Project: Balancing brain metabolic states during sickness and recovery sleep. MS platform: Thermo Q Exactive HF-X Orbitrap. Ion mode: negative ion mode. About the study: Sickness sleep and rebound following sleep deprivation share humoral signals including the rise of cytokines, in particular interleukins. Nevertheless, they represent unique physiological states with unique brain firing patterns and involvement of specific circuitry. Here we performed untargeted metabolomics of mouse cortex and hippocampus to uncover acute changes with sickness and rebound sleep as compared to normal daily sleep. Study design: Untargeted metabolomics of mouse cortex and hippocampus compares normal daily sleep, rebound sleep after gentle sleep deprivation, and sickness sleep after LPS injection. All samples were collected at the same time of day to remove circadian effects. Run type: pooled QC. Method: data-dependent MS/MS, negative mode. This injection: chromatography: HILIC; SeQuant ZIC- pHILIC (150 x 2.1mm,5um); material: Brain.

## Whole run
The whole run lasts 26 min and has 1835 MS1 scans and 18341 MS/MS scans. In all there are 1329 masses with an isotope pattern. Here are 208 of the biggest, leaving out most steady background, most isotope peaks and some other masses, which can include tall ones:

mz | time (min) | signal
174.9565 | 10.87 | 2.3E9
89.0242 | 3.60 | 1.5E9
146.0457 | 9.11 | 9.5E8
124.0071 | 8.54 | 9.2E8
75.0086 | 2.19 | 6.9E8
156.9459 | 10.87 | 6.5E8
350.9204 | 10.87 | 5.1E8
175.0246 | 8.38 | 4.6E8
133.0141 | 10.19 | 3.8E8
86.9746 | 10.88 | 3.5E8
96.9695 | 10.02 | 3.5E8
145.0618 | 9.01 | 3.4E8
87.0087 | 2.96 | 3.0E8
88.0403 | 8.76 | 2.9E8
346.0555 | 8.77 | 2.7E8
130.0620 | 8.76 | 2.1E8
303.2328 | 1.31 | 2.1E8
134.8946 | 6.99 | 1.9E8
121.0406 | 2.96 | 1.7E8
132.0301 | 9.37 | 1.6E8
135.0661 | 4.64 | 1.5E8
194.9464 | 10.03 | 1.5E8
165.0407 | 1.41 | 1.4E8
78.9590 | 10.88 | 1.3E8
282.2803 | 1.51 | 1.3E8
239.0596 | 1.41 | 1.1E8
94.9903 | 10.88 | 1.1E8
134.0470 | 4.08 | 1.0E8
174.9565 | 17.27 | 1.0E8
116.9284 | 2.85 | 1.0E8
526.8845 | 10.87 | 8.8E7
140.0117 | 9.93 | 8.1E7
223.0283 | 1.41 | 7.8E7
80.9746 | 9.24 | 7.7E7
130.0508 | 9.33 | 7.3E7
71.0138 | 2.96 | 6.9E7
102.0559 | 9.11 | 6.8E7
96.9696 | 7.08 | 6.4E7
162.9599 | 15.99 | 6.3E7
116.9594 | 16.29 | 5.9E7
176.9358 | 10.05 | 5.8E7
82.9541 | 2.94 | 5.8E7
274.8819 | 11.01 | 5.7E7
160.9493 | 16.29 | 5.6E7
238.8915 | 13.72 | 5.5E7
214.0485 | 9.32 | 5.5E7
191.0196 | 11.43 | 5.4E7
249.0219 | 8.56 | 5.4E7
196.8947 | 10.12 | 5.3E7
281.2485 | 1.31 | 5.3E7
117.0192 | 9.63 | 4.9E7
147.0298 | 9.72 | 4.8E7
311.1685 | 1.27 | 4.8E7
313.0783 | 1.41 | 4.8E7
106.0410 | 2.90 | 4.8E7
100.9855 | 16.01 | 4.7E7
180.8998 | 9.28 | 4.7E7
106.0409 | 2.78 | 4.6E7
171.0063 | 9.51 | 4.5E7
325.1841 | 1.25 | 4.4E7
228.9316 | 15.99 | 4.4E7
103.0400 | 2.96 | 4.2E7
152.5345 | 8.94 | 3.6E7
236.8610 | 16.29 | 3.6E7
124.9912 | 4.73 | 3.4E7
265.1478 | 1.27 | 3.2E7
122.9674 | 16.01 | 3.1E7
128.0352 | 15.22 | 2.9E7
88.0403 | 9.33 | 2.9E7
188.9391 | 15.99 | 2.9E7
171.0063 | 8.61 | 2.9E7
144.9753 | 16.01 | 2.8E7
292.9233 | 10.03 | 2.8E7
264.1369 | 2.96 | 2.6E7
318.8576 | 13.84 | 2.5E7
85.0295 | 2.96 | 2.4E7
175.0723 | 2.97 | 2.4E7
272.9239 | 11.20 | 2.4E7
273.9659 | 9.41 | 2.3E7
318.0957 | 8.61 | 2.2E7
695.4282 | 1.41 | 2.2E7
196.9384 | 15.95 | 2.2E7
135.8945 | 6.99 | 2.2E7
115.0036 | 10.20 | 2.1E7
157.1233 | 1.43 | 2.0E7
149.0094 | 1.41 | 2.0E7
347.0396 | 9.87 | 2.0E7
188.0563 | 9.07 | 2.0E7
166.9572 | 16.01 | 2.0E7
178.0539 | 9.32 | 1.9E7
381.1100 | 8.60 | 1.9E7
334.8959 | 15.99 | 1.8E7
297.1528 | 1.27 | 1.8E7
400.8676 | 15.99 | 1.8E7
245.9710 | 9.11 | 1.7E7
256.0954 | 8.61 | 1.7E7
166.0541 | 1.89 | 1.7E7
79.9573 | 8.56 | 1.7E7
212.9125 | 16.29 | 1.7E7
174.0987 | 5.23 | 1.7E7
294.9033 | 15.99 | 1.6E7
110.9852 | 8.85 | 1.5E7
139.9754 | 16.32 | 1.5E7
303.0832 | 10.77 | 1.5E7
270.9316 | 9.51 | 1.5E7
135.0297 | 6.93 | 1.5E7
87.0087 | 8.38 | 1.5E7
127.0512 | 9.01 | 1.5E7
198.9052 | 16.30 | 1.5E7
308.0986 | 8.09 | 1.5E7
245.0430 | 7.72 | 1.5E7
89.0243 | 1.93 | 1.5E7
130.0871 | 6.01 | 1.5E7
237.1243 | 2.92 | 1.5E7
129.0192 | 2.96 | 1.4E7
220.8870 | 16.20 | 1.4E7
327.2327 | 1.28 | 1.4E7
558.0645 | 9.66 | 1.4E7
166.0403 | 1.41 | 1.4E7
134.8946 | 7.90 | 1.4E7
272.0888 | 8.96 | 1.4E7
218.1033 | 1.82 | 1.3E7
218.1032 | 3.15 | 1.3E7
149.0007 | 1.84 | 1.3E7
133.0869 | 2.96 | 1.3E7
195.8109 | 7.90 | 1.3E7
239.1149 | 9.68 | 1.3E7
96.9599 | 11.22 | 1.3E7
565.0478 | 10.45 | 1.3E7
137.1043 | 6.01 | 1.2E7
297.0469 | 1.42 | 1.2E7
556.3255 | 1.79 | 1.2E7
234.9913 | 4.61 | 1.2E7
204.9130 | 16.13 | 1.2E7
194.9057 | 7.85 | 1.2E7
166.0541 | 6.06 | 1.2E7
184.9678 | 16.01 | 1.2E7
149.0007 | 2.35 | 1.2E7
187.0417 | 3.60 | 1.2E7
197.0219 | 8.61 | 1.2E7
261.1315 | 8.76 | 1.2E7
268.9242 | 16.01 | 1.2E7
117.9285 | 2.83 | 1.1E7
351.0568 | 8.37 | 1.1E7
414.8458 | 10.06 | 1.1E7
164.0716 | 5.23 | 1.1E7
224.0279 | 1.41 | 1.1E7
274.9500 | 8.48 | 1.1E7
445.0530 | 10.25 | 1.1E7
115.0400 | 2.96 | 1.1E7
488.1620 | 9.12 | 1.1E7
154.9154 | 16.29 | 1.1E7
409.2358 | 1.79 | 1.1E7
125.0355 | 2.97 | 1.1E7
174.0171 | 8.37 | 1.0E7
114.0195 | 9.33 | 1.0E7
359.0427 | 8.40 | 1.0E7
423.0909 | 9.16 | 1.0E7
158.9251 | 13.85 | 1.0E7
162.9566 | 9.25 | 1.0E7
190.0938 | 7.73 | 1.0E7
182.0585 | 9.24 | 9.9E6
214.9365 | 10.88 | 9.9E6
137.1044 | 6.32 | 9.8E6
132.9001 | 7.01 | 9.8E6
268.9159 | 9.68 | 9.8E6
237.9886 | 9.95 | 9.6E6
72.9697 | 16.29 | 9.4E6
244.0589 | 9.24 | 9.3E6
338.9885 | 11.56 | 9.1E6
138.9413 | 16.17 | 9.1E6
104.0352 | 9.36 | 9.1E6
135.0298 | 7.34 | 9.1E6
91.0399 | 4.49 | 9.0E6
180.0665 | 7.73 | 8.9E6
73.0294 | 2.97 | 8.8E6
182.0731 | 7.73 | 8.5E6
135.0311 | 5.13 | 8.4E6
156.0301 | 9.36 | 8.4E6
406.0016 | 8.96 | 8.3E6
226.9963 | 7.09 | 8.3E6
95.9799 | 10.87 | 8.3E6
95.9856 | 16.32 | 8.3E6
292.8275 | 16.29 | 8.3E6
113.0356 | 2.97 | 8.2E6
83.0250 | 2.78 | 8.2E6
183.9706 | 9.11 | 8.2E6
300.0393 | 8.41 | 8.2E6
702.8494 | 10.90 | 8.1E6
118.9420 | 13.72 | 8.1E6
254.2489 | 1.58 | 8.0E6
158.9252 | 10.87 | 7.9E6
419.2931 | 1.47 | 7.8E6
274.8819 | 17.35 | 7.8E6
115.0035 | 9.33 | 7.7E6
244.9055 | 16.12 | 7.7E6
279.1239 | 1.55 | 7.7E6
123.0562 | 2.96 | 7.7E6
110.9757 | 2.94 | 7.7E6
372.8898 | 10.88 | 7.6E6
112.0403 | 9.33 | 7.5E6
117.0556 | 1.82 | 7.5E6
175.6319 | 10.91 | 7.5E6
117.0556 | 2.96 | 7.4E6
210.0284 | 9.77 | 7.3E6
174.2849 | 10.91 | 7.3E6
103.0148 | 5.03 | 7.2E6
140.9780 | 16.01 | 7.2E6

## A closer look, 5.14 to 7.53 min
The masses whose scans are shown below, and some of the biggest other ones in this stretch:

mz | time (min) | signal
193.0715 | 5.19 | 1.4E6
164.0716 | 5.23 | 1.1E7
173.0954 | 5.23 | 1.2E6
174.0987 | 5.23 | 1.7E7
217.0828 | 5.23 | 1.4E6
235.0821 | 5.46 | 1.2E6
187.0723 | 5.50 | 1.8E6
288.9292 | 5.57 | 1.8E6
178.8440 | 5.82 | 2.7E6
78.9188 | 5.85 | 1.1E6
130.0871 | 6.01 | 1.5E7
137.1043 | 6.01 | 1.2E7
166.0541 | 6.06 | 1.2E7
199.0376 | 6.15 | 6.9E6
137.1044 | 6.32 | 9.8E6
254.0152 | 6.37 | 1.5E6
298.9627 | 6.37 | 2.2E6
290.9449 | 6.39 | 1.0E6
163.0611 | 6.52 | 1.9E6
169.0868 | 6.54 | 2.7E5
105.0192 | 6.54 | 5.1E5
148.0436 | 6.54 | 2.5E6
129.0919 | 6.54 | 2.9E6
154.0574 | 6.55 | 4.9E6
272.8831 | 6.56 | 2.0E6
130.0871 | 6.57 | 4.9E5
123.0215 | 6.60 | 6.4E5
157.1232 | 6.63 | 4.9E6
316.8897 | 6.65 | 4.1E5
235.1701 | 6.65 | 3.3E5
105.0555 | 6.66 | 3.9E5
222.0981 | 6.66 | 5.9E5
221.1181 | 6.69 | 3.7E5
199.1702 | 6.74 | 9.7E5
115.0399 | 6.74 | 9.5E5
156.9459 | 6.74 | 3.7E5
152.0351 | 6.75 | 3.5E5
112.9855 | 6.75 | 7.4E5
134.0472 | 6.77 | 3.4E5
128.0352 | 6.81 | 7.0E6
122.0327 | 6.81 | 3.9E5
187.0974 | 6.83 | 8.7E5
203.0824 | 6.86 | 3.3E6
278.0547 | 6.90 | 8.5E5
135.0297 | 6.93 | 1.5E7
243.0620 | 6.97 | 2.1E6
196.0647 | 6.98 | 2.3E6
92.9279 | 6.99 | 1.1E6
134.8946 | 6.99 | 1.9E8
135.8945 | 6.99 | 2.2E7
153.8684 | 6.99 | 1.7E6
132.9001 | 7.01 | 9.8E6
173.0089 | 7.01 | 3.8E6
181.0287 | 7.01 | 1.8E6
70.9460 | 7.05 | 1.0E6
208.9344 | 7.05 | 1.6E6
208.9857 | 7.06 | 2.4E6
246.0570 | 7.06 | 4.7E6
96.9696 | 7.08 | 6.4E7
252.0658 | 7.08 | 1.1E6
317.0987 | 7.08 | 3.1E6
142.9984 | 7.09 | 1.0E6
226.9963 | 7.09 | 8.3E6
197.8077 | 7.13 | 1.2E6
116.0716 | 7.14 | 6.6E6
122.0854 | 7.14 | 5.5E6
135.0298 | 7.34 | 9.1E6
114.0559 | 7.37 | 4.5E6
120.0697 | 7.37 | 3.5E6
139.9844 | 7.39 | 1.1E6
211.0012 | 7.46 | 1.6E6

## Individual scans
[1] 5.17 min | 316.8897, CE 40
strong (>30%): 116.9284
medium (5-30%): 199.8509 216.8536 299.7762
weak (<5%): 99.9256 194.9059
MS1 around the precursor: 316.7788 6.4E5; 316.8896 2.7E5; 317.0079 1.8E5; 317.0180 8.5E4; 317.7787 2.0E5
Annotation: Likely inorganic or metal-containing ion. The spectrum may be mixed.

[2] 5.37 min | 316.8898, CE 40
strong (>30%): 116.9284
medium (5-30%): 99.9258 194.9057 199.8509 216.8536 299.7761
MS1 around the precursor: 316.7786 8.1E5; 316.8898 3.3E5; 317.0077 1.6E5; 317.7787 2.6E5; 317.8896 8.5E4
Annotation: Likely inorganic or metal-containing ion. The spectrum may be mixed.

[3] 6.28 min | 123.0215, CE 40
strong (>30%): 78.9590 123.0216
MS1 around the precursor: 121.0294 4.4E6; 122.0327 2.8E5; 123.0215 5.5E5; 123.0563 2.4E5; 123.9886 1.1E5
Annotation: C3H8O3P-; most likely C3H9O3P as [M-H]-. No structure assigned.
Peak assignments: 123.0216 = C3H8O3P- precursor; 78.9590 = O3P- loss of C3H8
Possible structures for C3H9O3P [M-H]- (probability): propylphosphonic acid, CCCP(=O)(O)O 0.28; propan-2-ylphosphonic acid, CC(C)P(=O)(O)O 0.09; none of these 0.63

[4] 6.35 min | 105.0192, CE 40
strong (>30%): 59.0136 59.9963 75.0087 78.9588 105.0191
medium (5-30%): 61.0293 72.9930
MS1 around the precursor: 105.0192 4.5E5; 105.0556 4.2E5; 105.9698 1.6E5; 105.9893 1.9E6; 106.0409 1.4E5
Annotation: Composition C3H5O4-; not identified further. The spectrum may be mixed.
Peak assignments: 105.0191 = C3H5O4- precursor; 75.0087 = C2H3O3- loss of CH2O; 72.9930 = C2HO3- loss of CH4O; 61.0293 = C2H5O2- loss of CO2; 59.0136 = C2H3O2- loss of CH2O2

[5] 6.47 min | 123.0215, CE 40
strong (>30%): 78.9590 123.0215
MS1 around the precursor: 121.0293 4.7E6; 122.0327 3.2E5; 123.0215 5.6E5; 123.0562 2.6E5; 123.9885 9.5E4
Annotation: C3H8O3P-; most likely C3H9O3P as [M-H]-. No structure assigned.
Peak assignments: 123.0215 = C3H8O3P- precursor; 78.9590 = O3P- loss of C3H8
Possible structures for C3H9O3P [M-H]- (probability): propylphosphonic acid, CCCP(=O)(O)O 0.28; propan-2-ylphosphonic acid, CC(C)P(=O)(O)O 0.09; none of these 0.63

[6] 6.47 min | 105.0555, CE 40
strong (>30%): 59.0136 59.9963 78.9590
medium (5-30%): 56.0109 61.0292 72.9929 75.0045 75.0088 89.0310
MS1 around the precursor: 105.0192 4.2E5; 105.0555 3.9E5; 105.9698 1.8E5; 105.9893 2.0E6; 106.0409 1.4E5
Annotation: Composition C4H9O3-; not identified further. The spectrum may be mixed.

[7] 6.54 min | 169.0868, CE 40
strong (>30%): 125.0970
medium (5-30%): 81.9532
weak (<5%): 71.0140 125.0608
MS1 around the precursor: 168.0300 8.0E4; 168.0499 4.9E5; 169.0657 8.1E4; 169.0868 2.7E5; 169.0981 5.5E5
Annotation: C9H13O3-; most likely C9H14O3 as [M-H]-. No structure assigned.
Peak assignments: 125.0970 = C8H13O- loss of CO2; 125.0608 = C7H9O2- loss of C2H4O; 71.0140 = C3H3O2- loss of C6H10O
Possible structures for C9H14O3 [M-H]- (probability): CC(=O)C1CC(C(=O)O)C1(C)C 0.07; 2,2-dimethyl-4-oxocyclohexane-1-carboxylic acid, CC1(C)CC(=O)CCC1C(=O)O 0.07; 3,3-dimethyl-4-oxocyclohexane-1-carboxylic acid, CC1(C)CC(C(=O)O)CCC1=O 0.05; 2,2-dimethyl-5-oxocyclohexane-1-carboxylic acid, CC1(C)CCC(=O)CC1C(=O)O 0.04; 1-methyl-2-oxabicyclo[2.2.2]octane-3-carboxylic acid, CC12CCC(CC1)C(C(=O)O)O2 0.03; none of these 0.74

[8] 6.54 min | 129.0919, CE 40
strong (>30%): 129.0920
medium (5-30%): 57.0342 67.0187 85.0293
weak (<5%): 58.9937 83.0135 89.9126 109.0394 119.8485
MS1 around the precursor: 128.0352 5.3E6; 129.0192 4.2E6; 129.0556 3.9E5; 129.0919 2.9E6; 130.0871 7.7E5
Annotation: C7H13O2-; most likely C7H14O2 as [M-H]-. No structure assigned.
Peak assignments: 129.0920 = C7H13O2- precursor; 85.0293 = C4H5O2- loss of C3H8; 67.0187 = C4H3O-; 57.0342 = C3H5O- loss of C4H8O

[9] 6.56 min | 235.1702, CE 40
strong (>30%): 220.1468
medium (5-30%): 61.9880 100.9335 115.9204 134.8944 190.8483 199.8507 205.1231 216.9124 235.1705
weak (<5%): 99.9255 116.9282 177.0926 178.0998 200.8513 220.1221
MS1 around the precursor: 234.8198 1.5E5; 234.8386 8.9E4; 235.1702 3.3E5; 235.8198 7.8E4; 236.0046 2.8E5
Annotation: C15H23O2-; most likely C15H24O2 as [M-H]-. No structure assigned.
Peak assignments: 235.1705 = C15H23O2- precursor; 220.1468 = C14H20O2-•; 205.1231 = C13H17O2- loss of C2H6; 177.0926 = C11H13O2- loss of C4H10
Possible structures for C15H24O2 [M-H]- (probability): 2,6-di-tert-butyl-4-methoxyphenol, COc1cc(C(C)(C)C)c(O)c(C(C)(C)C)c1 0.23; 2,5-Di-tert-butyl-4-methoxyphenol, COc1cc(C(C)(C)C)c(O)cc1C(C)(C)C 0.14; 3,5-ditert-butyl-4-methoxyphenol, COc1c(C(C)(C)C)cc(O)cc1C(C)(C)C 0.04; none of these 0.59

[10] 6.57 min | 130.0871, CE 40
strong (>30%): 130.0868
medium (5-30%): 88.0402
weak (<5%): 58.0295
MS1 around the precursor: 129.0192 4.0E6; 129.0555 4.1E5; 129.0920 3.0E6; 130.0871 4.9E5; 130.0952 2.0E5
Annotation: Composition C6H12NO2-; not identified further.
Peak assignments: 130.0868 = C6H12NO2- precursor; 88.0402 = C3H6NO2- loss of C3H6; 58.0295 = C2H4NO- loss of C4H8O

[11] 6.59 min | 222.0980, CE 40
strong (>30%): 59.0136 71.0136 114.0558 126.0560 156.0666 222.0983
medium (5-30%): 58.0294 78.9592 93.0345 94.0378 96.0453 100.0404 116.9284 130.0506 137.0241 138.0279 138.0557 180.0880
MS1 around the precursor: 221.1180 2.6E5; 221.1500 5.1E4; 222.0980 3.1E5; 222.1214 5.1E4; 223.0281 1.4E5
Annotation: C8H16NO6-; most likely C8H17NO6 as [M-H]-. No structure assigned. Class: Organooxygen compounds.
Peak assignments: 222.0983 = C8H16NO6- precursor; 180.0880 = C6H14NO5- loss of C2H2O; 156.0666 = C7H10NO3-; 138.0557 = C7H8NO2-; 137.0241 = C7H5O3-; 130.0506 = C5H8NO3- loss of C3H8O3; 126.0560 = C6H8NO2-; 114.0558 = C5H8NO2-; 100.0404 = C4H6NO2-; 96.0453 = C5H6NO-; 93.0345 = C6H5O-; 71.0136 = C3H3O2-; 59.0136 = C2H3O2-; 58.0294 = C2H4NO-
Possible structures for C8H17NO6 [M-H]- (probability): N-(1,3,4,5,6-pentahydroxyhexan-2-yl)acetamide, CC(=O)NC(CO)C(O)C(O)C(O)CO 0.41; N-[(2S,3R,4R,5R)-2,3,4,5,6-pentahydroxyhexyl]acetamide, CC(=O)NCC(O)C(O)C(O)C(O)CO 0.03; CC(=O)NC(CO)C(O)C(CO)OCO 0.03; none of these 0.53

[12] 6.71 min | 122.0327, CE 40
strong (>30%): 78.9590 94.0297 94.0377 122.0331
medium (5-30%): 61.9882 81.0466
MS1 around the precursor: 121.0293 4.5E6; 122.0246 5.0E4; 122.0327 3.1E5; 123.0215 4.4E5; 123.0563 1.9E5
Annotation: Precursor loses CO to 94.0377.

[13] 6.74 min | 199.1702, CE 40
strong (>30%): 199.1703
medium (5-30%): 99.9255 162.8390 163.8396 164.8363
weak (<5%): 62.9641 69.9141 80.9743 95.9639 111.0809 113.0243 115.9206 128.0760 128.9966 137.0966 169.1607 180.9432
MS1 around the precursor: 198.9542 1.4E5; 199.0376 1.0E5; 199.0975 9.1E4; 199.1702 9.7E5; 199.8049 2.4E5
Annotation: Composition C12H23O2-; not identified further.

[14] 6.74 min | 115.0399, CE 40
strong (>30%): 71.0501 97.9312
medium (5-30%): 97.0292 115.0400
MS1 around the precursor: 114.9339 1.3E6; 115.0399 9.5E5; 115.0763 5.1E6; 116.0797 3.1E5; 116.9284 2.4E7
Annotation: C5H7O3-; most likely C5H8O3 as [M-H]-. No structure assigned. The spectrum may be mixed.

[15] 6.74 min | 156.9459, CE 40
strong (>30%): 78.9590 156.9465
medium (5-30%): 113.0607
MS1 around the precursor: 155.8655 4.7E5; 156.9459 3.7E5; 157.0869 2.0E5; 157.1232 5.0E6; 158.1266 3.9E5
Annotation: Composition CH3O5P2-; not identified further. This ion alone may not settle the call. The spectrum may be mixed.

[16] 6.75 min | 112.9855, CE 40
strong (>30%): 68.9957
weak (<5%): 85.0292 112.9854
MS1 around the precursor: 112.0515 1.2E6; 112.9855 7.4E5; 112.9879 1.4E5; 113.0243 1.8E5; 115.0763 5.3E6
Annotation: [M-H]- of C2HF3O2, probably Trifluoroacetic acid, O=C(O)C(F)(F)F. Class: Carboxylic acids and derivatives.
Peak assignments: 112.9854 = C2F3O2- precursor; 68.9957 = CF3- loss of CO2
Possible structures for C2HF3O2 [M-H]- (probability): Trifluoroacetic acid, O=C(O)C(F)(F)F 0.82; none of these 0.18

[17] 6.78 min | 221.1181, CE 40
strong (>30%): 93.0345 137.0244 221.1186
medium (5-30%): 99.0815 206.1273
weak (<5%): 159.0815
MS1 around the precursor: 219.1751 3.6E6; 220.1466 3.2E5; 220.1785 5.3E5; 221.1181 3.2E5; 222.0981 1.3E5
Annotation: Tentatively Hexyl salicylate, CCCCCCOC(=O)c1ccccc1O or a related isomer (C13H18O3, [M-H]-).
Peak assignments: 221.1186 = C13H17O3- precursor; 159.0815 = C11H11O- loss of C2H6O2; 137.0244 = C7H5O3- loss of C6H12; 99.0815 = C6H11O-; 93.0345 = C6H5O-
Possible structures for C13H18O3 [M-H]- (probability): Hexyl salicylate, CCCCCCOC(=O)c1ccccc1O 0.39; none of these 0.61

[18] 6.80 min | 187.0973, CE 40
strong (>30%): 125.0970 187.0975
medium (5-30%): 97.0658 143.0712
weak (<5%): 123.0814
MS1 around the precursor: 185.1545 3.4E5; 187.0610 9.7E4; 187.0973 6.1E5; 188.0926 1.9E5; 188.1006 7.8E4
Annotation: Neutral formula C9H16O4 ([M-H]-); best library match Azelaic acid, SMILES O=C(O)CCCCCCCC(=O)O. In shorthand, FA 9:1;O2. No standard was run, so an isomer is possible.
Peak assignments: 187.0975 = C9H15O4- precursor; 125.0970 = C8H13O- loss of CH2O3; 123.0814 = C8H11O- loss of CH2O2 + H2O; 97.0658 = C6H9O- loss of C3H6O3

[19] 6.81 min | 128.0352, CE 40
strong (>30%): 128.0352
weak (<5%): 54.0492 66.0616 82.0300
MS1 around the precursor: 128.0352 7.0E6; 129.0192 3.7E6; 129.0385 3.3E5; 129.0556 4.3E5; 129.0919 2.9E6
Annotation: Composition C5H6NO3-; not identified further.

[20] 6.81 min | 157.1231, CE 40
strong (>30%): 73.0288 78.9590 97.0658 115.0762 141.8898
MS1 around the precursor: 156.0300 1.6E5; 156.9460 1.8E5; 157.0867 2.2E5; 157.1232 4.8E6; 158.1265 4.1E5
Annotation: C9H17O2-; most likely C9H18O2 as [M-H]-. No structure assigned.
Peak assignments: 115.0762 = C6H11O2- loss of C3H6; 97.0658 = C6H9O- loss of C3H8O; 73.0288 = C3H5O2- loss of C6H12
Possible structures for C9H18O2 [M-H]- (probability): Propyl hexanoate, CCCCCC(=O)OCCC 0.08; Isopropyl hexanoate, CCCCCC(=O)OC(C)C 0.08; none of these 0.84

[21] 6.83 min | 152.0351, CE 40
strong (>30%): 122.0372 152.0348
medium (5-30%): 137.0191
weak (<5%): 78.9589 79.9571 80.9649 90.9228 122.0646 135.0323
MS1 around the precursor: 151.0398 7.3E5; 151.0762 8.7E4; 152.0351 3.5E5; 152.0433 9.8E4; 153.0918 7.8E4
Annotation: C7H6NO3-; most likely C7H7NO3 as [M-H]-. No structure assigned.

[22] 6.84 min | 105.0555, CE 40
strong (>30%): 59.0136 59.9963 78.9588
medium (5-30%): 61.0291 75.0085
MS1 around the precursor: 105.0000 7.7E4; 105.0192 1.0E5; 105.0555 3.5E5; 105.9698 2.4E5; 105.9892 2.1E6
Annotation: Composition C4H9O3-; not identified further. Much of the strong signal is not assigned to this ion.

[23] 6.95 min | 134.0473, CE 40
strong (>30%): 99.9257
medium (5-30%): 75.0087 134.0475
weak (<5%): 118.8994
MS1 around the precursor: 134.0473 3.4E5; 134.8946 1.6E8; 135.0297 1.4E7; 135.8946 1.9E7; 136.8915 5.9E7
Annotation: Ion formula probably C5H4N5-. Much of the strong signal is not assigned to this ion. The spectrum may be mixed.

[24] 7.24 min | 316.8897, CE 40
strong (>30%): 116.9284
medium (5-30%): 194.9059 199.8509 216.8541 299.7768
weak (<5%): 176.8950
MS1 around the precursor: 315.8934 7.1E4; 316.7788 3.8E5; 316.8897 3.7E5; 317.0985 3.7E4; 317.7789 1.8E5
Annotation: Likely inorganic or metal-containing ion. The spectrum may be mixed.

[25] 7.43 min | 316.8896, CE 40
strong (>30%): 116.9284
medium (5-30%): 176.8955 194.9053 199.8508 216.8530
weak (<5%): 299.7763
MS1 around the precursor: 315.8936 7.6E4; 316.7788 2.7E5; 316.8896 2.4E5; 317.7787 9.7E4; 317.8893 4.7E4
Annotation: Likely inorganic or metal-containing ion. The spectrum may be mixed.

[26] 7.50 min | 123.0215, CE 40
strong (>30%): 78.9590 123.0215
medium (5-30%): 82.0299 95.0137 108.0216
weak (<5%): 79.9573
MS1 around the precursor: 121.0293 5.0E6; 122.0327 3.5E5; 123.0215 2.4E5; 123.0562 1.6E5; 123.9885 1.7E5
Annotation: C3H8O3P-; most likely C3H9O3P as [M-H]-. No structure assigned. Class: Organic phosphonic acids and derivatives.
Peak assignments: 123.0215 = C3H8O3P- precursor; 78.9590 = O3P- loss of C3H8
Possible structures for C3H9O3P [M-H]- (probability): propylphosphonic acid, CCCP(=O)(O)O 0.28; propan-2-ylphosphonic acid, CC(C)P(=O)(O)O 0.09; none of these 0.63

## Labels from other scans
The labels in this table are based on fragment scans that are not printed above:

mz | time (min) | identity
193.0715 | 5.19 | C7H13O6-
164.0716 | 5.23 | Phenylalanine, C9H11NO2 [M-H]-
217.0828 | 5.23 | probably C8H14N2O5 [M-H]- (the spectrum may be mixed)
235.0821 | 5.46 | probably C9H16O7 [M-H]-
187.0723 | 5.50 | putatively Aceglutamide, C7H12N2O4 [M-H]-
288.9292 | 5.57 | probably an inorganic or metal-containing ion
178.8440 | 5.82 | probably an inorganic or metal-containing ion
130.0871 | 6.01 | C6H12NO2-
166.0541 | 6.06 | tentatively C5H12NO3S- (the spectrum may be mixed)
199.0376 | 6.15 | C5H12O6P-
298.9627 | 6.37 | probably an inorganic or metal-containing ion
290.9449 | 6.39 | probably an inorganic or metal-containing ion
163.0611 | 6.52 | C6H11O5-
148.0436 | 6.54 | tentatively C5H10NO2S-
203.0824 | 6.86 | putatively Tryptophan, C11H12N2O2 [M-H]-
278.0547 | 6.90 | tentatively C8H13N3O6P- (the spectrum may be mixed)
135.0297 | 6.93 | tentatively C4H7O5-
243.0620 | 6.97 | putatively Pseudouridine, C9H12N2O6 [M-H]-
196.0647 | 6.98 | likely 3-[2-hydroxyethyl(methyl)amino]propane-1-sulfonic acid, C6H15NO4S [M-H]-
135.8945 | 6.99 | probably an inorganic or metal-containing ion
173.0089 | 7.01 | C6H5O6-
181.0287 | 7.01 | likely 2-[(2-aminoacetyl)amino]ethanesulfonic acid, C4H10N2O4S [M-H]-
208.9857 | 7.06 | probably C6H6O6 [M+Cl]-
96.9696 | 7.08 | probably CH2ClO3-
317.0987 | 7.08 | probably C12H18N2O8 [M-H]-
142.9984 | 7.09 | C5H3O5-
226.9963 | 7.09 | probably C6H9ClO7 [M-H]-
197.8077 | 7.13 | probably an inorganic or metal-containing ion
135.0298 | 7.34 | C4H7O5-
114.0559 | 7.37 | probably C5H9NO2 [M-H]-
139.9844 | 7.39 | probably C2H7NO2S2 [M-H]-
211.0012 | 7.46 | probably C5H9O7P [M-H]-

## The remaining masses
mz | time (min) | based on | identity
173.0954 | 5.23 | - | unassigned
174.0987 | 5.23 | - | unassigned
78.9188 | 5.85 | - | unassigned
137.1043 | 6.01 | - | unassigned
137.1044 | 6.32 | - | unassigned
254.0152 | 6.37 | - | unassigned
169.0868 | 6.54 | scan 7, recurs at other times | probably C9H14O3 [M-H]- (perhaps background, or a peak's tail)
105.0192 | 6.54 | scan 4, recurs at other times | C3H5O4- (the spectrum may be mixed) (perhaps background, or a peak's tail)
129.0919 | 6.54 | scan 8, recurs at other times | probably C7H14O2 [M-H]- (perhaps background, or a peak's tail)
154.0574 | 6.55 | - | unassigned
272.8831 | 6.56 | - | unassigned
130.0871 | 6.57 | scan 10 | C6H12NO2-
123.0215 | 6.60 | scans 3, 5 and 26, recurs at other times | probably C3H9O3P [M-H]- (perhaps background, or a peak's tail)
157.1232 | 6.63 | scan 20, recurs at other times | probably C9H18O2 [M-H]- (perhaps background, or a peak's tail)
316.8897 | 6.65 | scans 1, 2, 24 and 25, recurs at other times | probably an inorganic or metal-containing ion (perhaps background, or a peak's tail)
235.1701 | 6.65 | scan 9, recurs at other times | probably C15H24O2 [M-H]- (perhaps background, or a peak's tail)
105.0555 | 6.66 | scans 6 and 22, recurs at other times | probably C4H9O3- (the spectrum may be mixed) (perhaps background, or a peak's tail)
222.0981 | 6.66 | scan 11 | probably C8H17NO6 [M-H]-
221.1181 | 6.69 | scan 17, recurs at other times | tentatively Hexyl salicylate or an isomer, C13H18O3 [M-H]- (perhaps background, or a peak's tail)
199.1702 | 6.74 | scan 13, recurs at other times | probably C12H23O2- (perhaps background, or a peak's tail)
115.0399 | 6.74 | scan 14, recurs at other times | probably C5H8O3 [M-H]- (the spectrum may be mixed) (perhaps background, or a peak's tail)
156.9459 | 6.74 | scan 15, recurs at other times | probably CH3O5P2- (the spectrum may be mixed) (perhaps background, or a peak's tail)
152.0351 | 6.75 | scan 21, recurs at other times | probably C7H7NO3 [M-H]- (perhaps background, or a peak's tail)
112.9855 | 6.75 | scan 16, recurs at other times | likely Trifluoroacetic acid, C2HF3O2 [M-H]-, usually a lab contaminant (perhaps background, or a peak's tail)
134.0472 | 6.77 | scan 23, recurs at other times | tentatively C5H4N5- (the spectrum may be mixed) (perhaps background, or a peak's tail)
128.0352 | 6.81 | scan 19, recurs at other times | probably C5H6NO3- (perhaps background, or a peak's tail)
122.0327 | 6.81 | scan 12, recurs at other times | unassigned (perhaps background, or a peak's tail)
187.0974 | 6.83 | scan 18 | putatively Azelaic acid, C9H16O4 [M-H]-
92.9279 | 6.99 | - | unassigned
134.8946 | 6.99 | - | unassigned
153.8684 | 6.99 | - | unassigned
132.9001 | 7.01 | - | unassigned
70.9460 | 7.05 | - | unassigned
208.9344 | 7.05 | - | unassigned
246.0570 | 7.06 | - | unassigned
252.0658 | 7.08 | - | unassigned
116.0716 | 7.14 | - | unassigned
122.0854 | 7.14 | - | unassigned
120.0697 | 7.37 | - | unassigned